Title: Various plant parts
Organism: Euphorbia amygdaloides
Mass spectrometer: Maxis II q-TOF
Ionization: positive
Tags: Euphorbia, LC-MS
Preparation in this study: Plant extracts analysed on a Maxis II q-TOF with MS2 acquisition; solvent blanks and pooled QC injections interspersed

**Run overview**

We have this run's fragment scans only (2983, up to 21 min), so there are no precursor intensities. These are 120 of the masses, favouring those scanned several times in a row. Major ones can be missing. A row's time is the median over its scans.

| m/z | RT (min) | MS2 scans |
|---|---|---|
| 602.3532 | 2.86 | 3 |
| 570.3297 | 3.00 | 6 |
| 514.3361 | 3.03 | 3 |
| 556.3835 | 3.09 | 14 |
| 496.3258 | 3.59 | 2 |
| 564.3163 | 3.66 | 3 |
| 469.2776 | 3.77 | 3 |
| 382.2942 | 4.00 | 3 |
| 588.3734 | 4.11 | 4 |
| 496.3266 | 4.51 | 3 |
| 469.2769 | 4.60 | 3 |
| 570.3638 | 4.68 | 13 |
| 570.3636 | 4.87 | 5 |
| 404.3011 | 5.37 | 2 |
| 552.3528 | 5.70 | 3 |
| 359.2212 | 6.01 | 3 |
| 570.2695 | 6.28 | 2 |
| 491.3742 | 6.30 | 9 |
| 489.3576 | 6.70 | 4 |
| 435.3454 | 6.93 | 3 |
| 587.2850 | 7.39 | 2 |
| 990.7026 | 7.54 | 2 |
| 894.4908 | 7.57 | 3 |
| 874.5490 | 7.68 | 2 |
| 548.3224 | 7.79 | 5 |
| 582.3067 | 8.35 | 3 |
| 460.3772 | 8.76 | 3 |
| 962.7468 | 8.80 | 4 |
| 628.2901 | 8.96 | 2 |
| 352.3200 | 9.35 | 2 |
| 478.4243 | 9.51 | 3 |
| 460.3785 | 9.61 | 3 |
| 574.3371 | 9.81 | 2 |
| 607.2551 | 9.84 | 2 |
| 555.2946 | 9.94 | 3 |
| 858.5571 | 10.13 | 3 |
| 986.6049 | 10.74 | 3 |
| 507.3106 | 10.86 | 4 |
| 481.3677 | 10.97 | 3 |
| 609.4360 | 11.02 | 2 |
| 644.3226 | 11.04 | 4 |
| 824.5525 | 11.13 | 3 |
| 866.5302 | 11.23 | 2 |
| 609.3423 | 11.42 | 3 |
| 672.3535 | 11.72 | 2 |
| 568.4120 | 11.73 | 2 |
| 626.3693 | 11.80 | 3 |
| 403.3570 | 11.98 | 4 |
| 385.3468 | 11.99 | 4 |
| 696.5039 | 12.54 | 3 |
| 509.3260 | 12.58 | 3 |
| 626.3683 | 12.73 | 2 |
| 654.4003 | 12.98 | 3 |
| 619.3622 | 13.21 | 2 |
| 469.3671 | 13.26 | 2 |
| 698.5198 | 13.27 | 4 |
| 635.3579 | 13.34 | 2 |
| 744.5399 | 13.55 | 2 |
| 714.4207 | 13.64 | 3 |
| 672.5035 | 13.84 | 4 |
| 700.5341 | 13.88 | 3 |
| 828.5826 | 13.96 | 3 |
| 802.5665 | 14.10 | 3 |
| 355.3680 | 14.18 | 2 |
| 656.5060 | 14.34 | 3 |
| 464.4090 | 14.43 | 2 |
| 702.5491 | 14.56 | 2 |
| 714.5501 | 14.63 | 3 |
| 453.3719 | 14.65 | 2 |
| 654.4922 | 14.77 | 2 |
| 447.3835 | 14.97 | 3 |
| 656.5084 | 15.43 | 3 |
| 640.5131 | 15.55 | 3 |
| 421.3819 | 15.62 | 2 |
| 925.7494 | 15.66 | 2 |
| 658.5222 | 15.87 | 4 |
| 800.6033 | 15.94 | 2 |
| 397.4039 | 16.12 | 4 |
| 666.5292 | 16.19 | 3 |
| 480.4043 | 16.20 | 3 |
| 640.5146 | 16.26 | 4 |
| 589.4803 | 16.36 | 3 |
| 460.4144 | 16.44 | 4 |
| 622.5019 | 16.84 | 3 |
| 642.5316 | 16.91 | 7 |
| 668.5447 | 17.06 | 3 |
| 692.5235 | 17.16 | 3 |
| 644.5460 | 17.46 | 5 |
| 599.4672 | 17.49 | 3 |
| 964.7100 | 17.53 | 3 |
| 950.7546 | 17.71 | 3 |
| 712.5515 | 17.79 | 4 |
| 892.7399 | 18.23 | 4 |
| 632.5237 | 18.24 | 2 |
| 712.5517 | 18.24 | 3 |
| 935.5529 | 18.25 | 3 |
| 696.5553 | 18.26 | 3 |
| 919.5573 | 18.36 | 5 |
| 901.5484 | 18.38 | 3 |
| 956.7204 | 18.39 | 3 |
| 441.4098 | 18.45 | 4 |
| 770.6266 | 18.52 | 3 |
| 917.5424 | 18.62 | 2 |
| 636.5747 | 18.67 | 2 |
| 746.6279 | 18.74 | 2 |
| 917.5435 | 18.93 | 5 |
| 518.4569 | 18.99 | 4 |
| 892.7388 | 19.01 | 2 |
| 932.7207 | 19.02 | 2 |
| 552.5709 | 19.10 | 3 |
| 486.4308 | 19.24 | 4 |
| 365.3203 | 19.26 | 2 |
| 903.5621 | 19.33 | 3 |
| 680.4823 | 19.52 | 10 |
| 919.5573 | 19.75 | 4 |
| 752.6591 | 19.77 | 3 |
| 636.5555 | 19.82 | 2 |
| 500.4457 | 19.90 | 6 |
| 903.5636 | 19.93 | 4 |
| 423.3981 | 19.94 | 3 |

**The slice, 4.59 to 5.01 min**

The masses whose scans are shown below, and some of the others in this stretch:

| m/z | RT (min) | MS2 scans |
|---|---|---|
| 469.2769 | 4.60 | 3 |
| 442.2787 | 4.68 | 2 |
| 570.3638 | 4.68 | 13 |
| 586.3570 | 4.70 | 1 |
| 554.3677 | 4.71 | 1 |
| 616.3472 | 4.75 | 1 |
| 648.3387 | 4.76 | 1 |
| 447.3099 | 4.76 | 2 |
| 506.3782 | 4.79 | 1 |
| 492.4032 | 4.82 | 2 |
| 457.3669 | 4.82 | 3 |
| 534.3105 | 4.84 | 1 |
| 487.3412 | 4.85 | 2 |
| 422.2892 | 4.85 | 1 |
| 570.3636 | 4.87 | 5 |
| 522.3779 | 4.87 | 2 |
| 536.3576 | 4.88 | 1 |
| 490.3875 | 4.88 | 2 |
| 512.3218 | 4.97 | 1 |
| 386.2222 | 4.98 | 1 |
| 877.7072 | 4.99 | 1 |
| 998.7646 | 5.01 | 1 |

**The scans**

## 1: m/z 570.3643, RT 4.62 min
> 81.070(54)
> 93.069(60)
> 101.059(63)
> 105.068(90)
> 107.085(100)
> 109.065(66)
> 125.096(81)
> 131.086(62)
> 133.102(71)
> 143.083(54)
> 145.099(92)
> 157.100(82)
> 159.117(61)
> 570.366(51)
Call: Fragments with one fitting formula: 157.100 C12H13+, 125.096 C8H13O+, 109.065 C7H9O+, 107.085 C8H11+, 93.069 C7H9+, 81.070 C6H9+.

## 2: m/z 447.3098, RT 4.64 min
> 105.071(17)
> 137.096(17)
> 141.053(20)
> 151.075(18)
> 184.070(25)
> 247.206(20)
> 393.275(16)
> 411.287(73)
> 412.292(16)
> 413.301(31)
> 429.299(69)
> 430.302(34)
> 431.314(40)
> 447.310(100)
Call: Mass differences fit H2O to 429.299, 2 H2O to 411.287. Fragments with one fitting formula: 137.096 C9H13O+.

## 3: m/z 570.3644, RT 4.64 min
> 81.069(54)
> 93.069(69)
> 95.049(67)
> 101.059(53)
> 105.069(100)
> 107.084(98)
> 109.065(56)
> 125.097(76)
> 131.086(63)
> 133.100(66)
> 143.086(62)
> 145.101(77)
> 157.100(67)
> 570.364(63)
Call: Ion C30H52NO9+, likely [M+NH4]+ of C30H48O9; structure open. (p = 0.95).
Peak assignments: 570.364: precursor; 157.100: C12H13+; 145.101: C11H13+; 109.065: C7H9O+; 107.084: C8H11+; 105.069: C8H9+; 101.059: C5H9O2+; 95.049: C6H7O+; 93.069: C7H9+; 81.069: C6H9+

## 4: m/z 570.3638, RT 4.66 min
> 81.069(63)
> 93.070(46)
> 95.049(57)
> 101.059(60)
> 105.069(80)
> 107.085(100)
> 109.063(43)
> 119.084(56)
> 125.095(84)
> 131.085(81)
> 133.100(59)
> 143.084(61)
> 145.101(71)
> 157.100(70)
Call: Ion C30H52NO9+, likely [M+NH4]+ of C30H48O9; structure open. (p = 0.95).
Peak assignments: 157.100: C12H13+; 145.101: C11H13+; 143.084: C11H11+; 131.085: C10H11+; 125.095: C8H13O+; 119.084: C9H11+; 109.063: C7H9O+; 107.085: C8H11+; 105.069: C8H9+; 101.059: C5H9O2+; 95.049: C6H7O+; 93.070: C7H9+; 81.069: C6H9+

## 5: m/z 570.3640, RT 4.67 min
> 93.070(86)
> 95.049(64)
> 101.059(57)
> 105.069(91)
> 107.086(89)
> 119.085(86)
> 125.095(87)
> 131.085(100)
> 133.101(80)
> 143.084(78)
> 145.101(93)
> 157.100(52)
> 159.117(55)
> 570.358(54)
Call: Ion C30H52NO9+, likely [M+NH4]+ of C30H48O9; structure open. (p = 0.95).
Peak assignments: 570.358: precursor; 157.100: C12H13+; 145.101: C11H13+; 143.084: C11H11+; 131.085: C10H11+; 125.095: C8H13O+; 119.085: C9H11+; 107.086: C8H11+; 105.069: C8H9+; 101.059: C5H9O2+; 95.049: C6H7O+; 93.070: C7H9+

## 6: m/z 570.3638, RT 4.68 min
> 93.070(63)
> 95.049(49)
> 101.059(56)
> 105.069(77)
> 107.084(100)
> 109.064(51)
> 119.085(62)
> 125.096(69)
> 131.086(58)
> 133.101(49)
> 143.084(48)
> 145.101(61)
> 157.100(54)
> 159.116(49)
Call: Ion C30H52NO9+, likely [M+NH4]+ of C30H48O9; structure open. (p = 0.95).
Peak assignments: 159.116: C12H15+; 157.100: C12H13+; 145.101: C11H13+; 143.084: C11H11+; 131.086: C10H11+; 119.085: C9H11+; 109.064: C7H9O+; 107.084: C8H11+; 105.069: C8H9+; 101.059: C5H9O2+; 95.049: C6H7O+; 93.070: C7H9+

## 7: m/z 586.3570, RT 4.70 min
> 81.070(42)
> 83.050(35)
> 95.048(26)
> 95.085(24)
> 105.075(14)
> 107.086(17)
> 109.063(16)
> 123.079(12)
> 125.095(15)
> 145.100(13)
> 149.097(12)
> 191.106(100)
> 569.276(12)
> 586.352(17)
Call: Tentative composition C30H52NO10+. (p = 0.62).
Peak assignments: 586.352: precursor; 191.106: C12H15O2+; 145.100: C11H13+; 125.095: C8H13O+; 107.086: C8H11+; 95.085: C7H11+; 95.048: C6H7O+; 83.050: C5H7O+; 81.070: C6H9+

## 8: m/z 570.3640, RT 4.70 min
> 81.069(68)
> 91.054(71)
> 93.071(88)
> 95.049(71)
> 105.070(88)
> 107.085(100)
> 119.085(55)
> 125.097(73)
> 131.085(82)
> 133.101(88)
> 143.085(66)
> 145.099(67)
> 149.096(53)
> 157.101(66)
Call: Ion C30H52NO9+, likely [M+NH4]+ of C30H48O9; structure open. (p = 0.95).
Peak assignments: 157.101: C12H13+; 149.096: C10H13O+; 145.099: C11H13+; 143.085: C11H11+; 131.085: C10H11+; 119.085: C9H11+; 107.085: C8H11+; 105.070: C8H9+; 95.049: C6H7O+; 91.054: C7H7+; 81.069: C6H9+

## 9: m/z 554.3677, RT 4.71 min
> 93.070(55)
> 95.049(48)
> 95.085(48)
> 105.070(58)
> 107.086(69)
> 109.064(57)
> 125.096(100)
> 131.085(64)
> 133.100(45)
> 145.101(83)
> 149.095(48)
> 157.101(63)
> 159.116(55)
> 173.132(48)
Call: Ion C30H52NO8+, likely [M+NH4]+ of C30H48O8; structure open. (p = 0.97).
Peak assignments: 173.132: C13H17+; 159.116: C12H15+; 157.101: C12H13+; 149.095: C10H13O+; 145.101: C11H13+; 131.085: C10H11+; 125.096: C8H13O+; 109.064: C7H9O+; 105.070: C8H9+; 95.085: C7H11+; 95.049: C6H7O+; 93.070: C7H9+
Candidates for C30H48O8 [M+NH4]+, with the chance of each: Pladienolide B, CCC(O)C(C)C1OC1CC(C)C=CC=C(C)C1OC(=O)CC(O)CCC(C)(O)C(OC(C)=O)C=CC1C 0.17; none of these 0.83

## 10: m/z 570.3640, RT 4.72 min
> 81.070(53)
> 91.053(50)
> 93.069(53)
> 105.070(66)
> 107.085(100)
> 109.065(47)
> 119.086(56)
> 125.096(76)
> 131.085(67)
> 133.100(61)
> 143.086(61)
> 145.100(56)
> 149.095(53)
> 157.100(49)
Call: Ion C30H52NO9+, likely [M+NH4]+ of C30H48O9; structure open. (p = 0.95).
Peak assignments: 157.100: C12H13+; 149.095: C10H13O+; 145.100: C11H13+; 131.085: C10H11+; 125.096: C8H13O+; 119.086: C9H11+; 109.065: C7H9O+; 107.085: C8H11+; 105.070: C8H9+; 93.069: C7H9+; 91.053: C7H7+; 81.070: C6H9+

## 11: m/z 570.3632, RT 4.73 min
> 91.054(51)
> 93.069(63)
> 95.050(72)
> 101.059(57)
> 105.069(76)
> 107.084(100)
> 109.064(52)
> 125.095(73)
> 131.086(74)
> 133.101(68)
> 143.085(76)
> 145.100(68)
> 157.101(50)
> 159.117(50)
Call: Ion C30H52NO9+, likely [M+NH4]+ of C30H48O9; structure open. (p = 0.95).
Peak assignments: 159.117: C12H15+; 157.101: C12H13+; 145.100: C11H13+; 143.085: C11H11+; 131.086: C10H11+; 125.095: C8H13O+; 109.064: C7H9O+; 107.084: C8H11+; 105.069: C8H9+; 101.059: C5H9O2+; 95.050: C6H7O+; 93.069: C7H9+; 91.054: C7H7+

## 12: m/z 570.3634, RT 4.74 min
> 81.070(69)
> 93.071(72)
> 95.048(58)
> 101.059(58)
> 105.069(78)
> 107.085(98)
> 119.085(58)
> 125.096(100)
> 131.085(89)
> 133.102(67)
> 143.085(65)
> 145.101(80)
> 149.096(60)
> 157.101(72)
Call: Ion C30H52NO9+, likely [M+NH4]+ of C30H48O9; structure open. (p = 0.95).
Peak assignments: 157.101: C12H13+; 149.096: C10H13O+; 145.101: C11H13+; 143.085: C11H11+; 131.085: C10H11+; 125.096: C8H13O+; 119.085: C9H11+; 107.085: C8H11+; 105.069: C8H9+; 101.059: C5H9O2+; 95.048: C6H7O+; 81.070: C6H9+

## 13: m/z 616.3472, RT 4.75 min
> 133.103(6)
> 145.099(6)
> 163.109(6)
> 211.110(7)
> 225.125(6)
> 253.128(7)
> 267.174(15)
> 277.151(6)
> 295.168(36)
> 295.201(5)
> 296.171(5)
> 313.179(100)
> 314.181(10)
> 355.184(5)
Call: Ion C34H50NO9+, likely [M+NH4]+ of C34H46O9; structure open. (p = 0.92). Likely class: Prenol lipids.
Peak assignments: 313.179: C20H25O3+; 295.168: C20H23O2+; 267.174: C19H23O+; 253.128: C10H21O7+; 211.110: C15H15O+

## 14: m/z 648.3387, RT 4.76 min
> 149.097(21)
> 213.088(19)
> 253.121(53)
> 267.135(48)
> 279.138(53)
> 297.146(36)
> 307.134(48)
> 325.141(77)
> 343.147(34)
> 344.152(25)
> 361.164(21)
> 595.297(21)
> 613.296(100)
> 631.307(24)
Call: Not annotated.

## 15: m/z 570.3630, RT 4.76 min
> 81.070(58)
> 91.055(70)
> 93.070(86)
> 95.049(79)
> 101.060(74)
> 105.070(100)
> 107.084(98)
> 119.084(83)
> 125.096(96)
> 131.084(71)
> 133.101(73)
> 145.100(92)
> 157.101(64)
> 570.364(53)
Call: Fragments with one fitting formula: 157.101 C12H13+, 145.100 C11H13+, 125.096 C8H13O+, 119.084 C9H11+, 107.084 C8H11+, 101.060 C5H9O2+, 95.049 C6H7O+, 93.070 C7H9+.

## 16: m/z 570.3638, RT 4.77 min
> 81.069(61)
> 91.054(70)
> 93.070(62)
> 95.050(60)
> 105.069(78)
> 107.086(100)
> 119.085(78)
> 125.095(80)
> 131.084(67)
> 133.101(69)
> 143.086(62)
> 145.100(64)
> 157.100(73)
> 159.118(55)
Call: Ion C30H52NO9+, likely [M+NH4]+ of C30H48O9; structure open. (p = 0.95).
Peak assignments: 157.100: C12H13+; 145.100: C11H13+; 131.084: C10H11+; 125.095: C8H13O+; 119.085: C9H11+; 107.086: C8H11+; 105.069: C8H9+; 93.070: C7H9+; 91.054: C7H7+; 81.069: C6H9+

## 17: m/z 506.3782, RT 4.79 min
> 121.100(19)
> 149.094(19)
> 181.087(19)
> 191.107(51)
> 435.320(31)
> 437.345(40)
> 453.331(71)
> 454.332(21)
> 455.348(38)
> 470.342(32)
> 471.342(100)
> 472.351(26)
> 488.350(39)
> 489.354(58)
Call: No annotation.

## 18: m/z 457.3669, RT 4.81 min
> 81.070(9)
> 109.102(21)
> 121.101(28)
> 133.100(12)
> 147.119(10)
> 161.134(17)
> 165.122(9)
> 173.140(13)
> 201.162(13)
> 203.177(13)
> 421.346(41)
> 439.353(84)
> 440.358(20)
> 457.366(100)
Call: The ion is C30H49O3+. (p = 1.00).
Peak assignments: 457.366: precursor; 439.353: C30H47O2+ (loss of H2O); 421.346: C30H45O+ (loss of 2 H2O); 201.162: C15H21+; 81.070: C6H9+
Candidates for C30H48O3 [M+H]+, with the chance of each: niloticin, CC(CC(O)C1OC1(C)C)C1CCC2(C)C3=CCC4C(C)(C)C(=O)CCC4(C)C3CCC12C 0.10; none of these 0.90

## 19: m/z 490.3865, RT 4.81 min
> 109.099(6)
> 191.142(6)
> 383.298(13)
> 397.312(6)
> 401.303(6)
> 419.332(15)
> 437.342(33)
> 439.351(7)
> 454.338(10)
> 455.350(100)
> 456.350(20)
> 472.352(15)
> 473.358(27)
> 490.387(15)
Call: Ion C30H52NO4+, likely [M+NH4]+ of C30H48O4; structure open. This scan alone may not settle the call. (p = 0.88).
Peak assignments: 490.387: precursor; 473.358: C30H49O4+ (loss of NH3); 472.352: C30H48O4+•; 455.350: C30H47O3+ (loss of H2O + NH3); 401.303: C26H41O3+ (loss of C4H11NO); 191.142: C13H19O+

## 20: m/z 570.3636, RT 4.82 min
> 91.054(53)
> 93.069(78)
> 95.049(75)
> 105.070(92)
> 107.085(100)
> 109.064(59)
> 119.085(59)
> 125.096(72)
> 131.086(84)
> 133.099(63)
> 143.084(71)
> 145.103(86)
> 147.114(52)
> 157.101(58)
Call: Ion C30H52NO9+, likely [M+NH4]+ of C30H48O9; structure open. (p = 0.95).
Peak assignments: 157.101: C12H13+; 143.084: C11H11+; 125.096: C8H13O+; 119.085: C9H11+; 109.064: C7H9O+; 107.085: C8H11+; 105.070: C8H9+; 95.049: C6H7O+; 93.069: C7H9+; 91.054: C7H7+

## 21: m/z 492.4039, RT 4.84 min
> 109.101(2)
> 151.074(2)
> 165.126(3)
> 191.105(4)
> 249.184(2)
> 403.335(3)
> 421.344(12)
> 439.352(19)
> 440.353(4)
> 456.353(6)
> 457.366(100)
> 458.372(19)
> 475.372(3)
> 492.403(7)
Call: Ion C30H54NO4+, likely [M+NH4]+ of C30H50O4; structure open. (p = 0.86).
Peak assignments: 492.403: precursor; 457.366: C30H49O3+ (loss of H2O + NH3); 421.344: C30H45O+; 191.105: C12H15O2+
Candidates for C30H50O4 [M+NH4]+, with the chance of each: eichlerianic acid, C=C(C)C1CCC2(C)C(CCC3C(C4(C)CCC(C(C)(C)O)O4)CCC32C)C1(C)CCC(=O)O 0.05; Bryodulcosigenin, CC(CCC(O)C(C)(C)O)C1CCC2(C)C3CC=C4C(CCC(O)C4(C)C)C3(C)C(=O)CC12C 0.04; Soyasapogenol A, CC1(C)CC2C3=CCC4C5(C)CCC(O)C(C)(CO)C5CCC4(C)C3(C)CCC2(C)C(O)C1O 0.04; none of these 0.87

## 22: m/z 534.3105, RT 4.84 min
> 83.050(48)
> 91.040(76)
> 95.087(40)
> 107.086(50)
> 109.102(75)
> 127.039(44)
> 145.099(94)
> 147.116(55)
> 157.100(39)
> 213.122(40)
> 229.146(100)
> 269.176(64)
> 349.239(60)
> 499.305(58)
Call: Fragments with one fitting formula: 157.100 C12H13+, 147.116 C11H15+.

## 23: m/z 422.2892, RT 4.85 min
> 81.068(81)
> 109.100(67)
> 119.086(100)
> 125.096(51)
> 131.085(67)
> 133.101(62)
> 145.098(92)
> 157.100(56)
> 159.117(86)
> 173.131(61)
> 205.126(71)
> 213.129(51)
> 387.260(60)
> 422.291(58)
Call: Fragments with one fitting formula: 173.131 C13H17+, 157.100 C12H13+, 131.085 C10H11+, 119.086 C9H11+, 109.100 C8H13+.

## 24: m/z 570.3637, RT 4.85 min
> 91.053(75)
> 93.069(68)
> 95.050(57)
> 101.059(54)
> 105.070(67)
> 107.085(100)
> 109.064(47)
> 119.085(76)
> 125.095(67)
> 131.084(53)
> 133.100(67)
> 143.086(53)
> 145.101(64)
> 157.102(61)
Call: Ion C30H52NO9+, likely [M+NH4]+ of C30H48O9; structure open. (p = 0.95).
Peak assignments: 145.101: C11H13+; 131.084: C10H11+; 125.095: C8H13O+; 119.085: C9H11+; 109.064: C7H9O+; 107.085: C8H11+; 105.070: C8H9+; 101.059: C5H9O2+; 93.069: C7H9+; 91.053: C7H7+

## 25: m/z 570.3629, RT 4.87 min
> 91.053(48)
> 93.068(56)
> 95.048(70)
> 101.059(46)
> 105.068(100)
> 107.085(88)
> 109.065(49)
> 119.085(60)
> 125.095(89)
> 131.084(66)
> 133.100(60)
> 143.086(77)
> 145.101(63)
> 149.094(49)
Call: The ion is C30H52NO9+. (p = 0.95).
Peak assignments: 145.101: C11H13+; 143.086: C11H11+; 131.084: C10H11+; 125.095: C8H13O+; 119.085: C9H11+; 109.065: C7H9O+; 107.085: C8H11+; 105.068: C8H9+; 101.059: C5H9O2+; 95.048: C6H7O+; 91.053: C7H7+

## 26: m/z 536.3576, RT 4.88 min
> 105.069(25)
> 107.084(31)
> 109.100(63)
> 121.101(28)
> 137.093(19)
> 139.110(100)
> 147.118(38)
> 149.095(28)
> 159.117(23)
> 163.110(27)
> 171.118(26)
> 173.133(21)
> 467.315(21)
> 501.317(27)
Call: The ion is C30H50NO7+. This scan alone may not settle the call.

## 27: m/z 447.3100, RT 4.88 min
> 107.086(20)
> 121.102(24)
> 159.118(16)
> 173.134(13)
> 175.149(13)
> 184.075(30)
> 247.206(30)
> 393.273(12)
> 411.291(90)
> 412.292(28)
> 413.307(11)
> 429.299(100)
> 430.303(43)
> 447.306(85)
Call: Ion C27H43O5+, likely [M+H]+ of C27H42O5; structure open.

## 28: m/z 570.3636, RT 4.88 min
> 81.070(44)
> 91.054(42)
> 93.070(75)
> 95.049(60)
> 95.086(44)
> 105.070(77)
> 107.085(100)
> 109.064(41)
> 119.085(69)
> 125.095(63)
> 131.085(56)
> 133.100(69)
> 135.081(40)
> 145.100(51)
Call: Ion C30H52NO9+, likely [M+NH4]+ of C30H48O9; structure open. (p = 0.95).
Peak assignments: 145.100: C11H13+; 131.085: C10H11+; 125.095: C8H13O+; 119.085: C9H11+; 109.064: C7H9O+; 107.085: C8H11+; 105.070: C8H9+; 95.049: C6H7O+; 93.070: C7H9+; 91.054: C7H7+; 81.070: C6H9+

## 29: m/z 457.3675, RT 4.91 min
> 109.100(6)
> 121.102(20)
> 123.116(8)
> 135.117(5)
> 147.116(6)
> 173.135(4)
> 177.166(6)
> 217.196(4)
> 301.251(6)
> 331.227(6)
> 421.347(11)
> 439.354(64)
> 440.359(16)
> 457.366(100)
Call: The ion is C30H49O3+. This scan alone may not settle the call. (p = 0.97).
Peak assignments: 457.366: precursor; 439.354: C30H47O2+ (loss of H2O); 301.251: C21H33O+ (loss of C9H16O2); 147.116: C11H15+; 135.117: C10H15+; 123.116: C9H15+; 109.100: C8H13+
Candidates for C30H48O3 [M+H]+, with the chance of each: Soyasapogenol E, CC1(C)CC(=O)C2(C)CCC3(C)C(=CCC4C5(C)CCC(O)C(C)(CO)C5CCC43C)C2C1 0.07; Masticadienolic acid, CC(=CCCC(C)C1CCC2(C)C3=CCC4C(C)(C)C(O)CCC4(C)C3CCC12C)C(=O)O 0.03; none of these 0.90

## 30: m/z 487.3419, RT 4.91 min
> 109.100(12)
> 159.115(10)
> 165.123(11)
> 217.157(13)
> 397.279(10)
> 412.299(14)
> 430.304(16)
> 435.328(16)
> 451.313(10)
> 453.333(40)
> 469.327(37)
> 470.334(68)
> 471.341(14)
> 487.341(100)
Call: Tentative composition C30H47O5+.

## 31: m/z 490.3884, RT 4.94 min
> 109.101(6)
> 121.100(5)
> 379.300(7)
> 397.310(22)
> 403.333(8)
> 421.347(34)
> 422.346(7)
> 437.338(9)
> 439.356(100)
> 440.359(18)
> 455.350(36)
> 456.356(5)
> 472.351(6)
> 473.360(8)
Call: Ion C30H52NO4+, likely [M+NH4]+ of C30H48O4; structure open.

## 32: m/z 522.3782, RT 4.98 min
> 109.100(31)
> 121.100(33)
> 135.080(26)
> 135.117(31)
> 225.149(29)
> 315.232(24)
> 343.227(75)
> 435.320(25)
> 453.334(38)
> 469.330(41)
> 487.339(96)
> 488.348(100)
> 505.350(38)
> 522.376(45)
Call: Tentative composition C30H52NO6+. (p = 0.89).
Peak assignments: 522.376: precursor; 505.350: C30H49O6+ (loss of NH3); 488.348: C30H48O5+•; 487.339: C30H47O5+ (loss of H2O + NH3); 469.330: C30H45O4+ (loss of 2 H2O + NH3); 225.149: C16H19N+•; 135.080: C9H11O+; 109.100: C8H13+

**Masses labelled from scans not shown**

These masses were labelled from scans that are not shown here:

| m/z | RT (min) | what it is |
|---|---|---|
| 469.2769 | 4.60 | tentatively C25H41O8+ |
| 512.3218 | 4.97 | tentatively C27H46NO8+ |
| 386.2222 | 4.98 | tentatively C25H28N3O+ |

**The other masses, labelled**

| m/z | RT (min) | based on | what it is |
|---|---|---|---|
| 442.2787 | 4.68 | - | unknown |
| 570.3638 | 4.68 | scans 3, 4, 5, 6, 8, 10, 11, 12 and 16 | probably C30H48O9 [M+NH4]+ |
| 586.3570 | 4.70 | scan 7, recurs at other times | tentatively C30H52NO10+ (perhaps background, or a peak's tail) |
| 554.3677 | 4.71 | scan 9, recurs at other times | probably C30H48O8 [M+NH4]+ (perhaps background, or a peak's tail) |
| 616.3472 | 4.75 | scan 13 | probably C34H46O9 [M+NH4]+ |
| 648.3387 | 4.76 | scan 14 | unknown |
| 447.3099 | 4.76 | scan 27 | probably C27H42O5 [M+H]+ |
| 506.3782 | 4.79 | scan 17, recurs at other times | unknown (perhaps background, or a peak's tail) |
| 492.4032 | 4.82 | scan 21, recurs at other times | probably C30H50O4 [M+NH4]+ (perhaps background, or a peak's tail) |
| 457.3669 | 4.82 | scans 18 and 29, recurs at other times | C30H49O3+ (perhaps background, or a peak's tail) |
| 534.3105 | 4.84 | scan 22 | unknown |
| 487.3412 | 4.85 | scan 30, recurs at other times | tentatively C30H47O5+ (perhaps background, or a peak's tail) |
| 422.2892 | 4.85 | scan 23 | unknown |
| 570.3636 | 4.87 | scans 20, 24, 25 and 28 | probably C30H48O9 [M+NH4]+ |
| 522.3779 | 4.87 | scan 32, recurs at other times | tentatively C30H52NO6+ (perhaps background, or a peak's tail) |
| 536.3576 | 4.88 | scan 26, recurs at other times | probably C30H50NO7+ (perhaps background, or a peak's tail) |
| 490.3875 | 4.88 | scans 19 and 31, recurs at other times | probably C30H48O4 [M+NH4]+ (perhaps background, or a peak's tail) |
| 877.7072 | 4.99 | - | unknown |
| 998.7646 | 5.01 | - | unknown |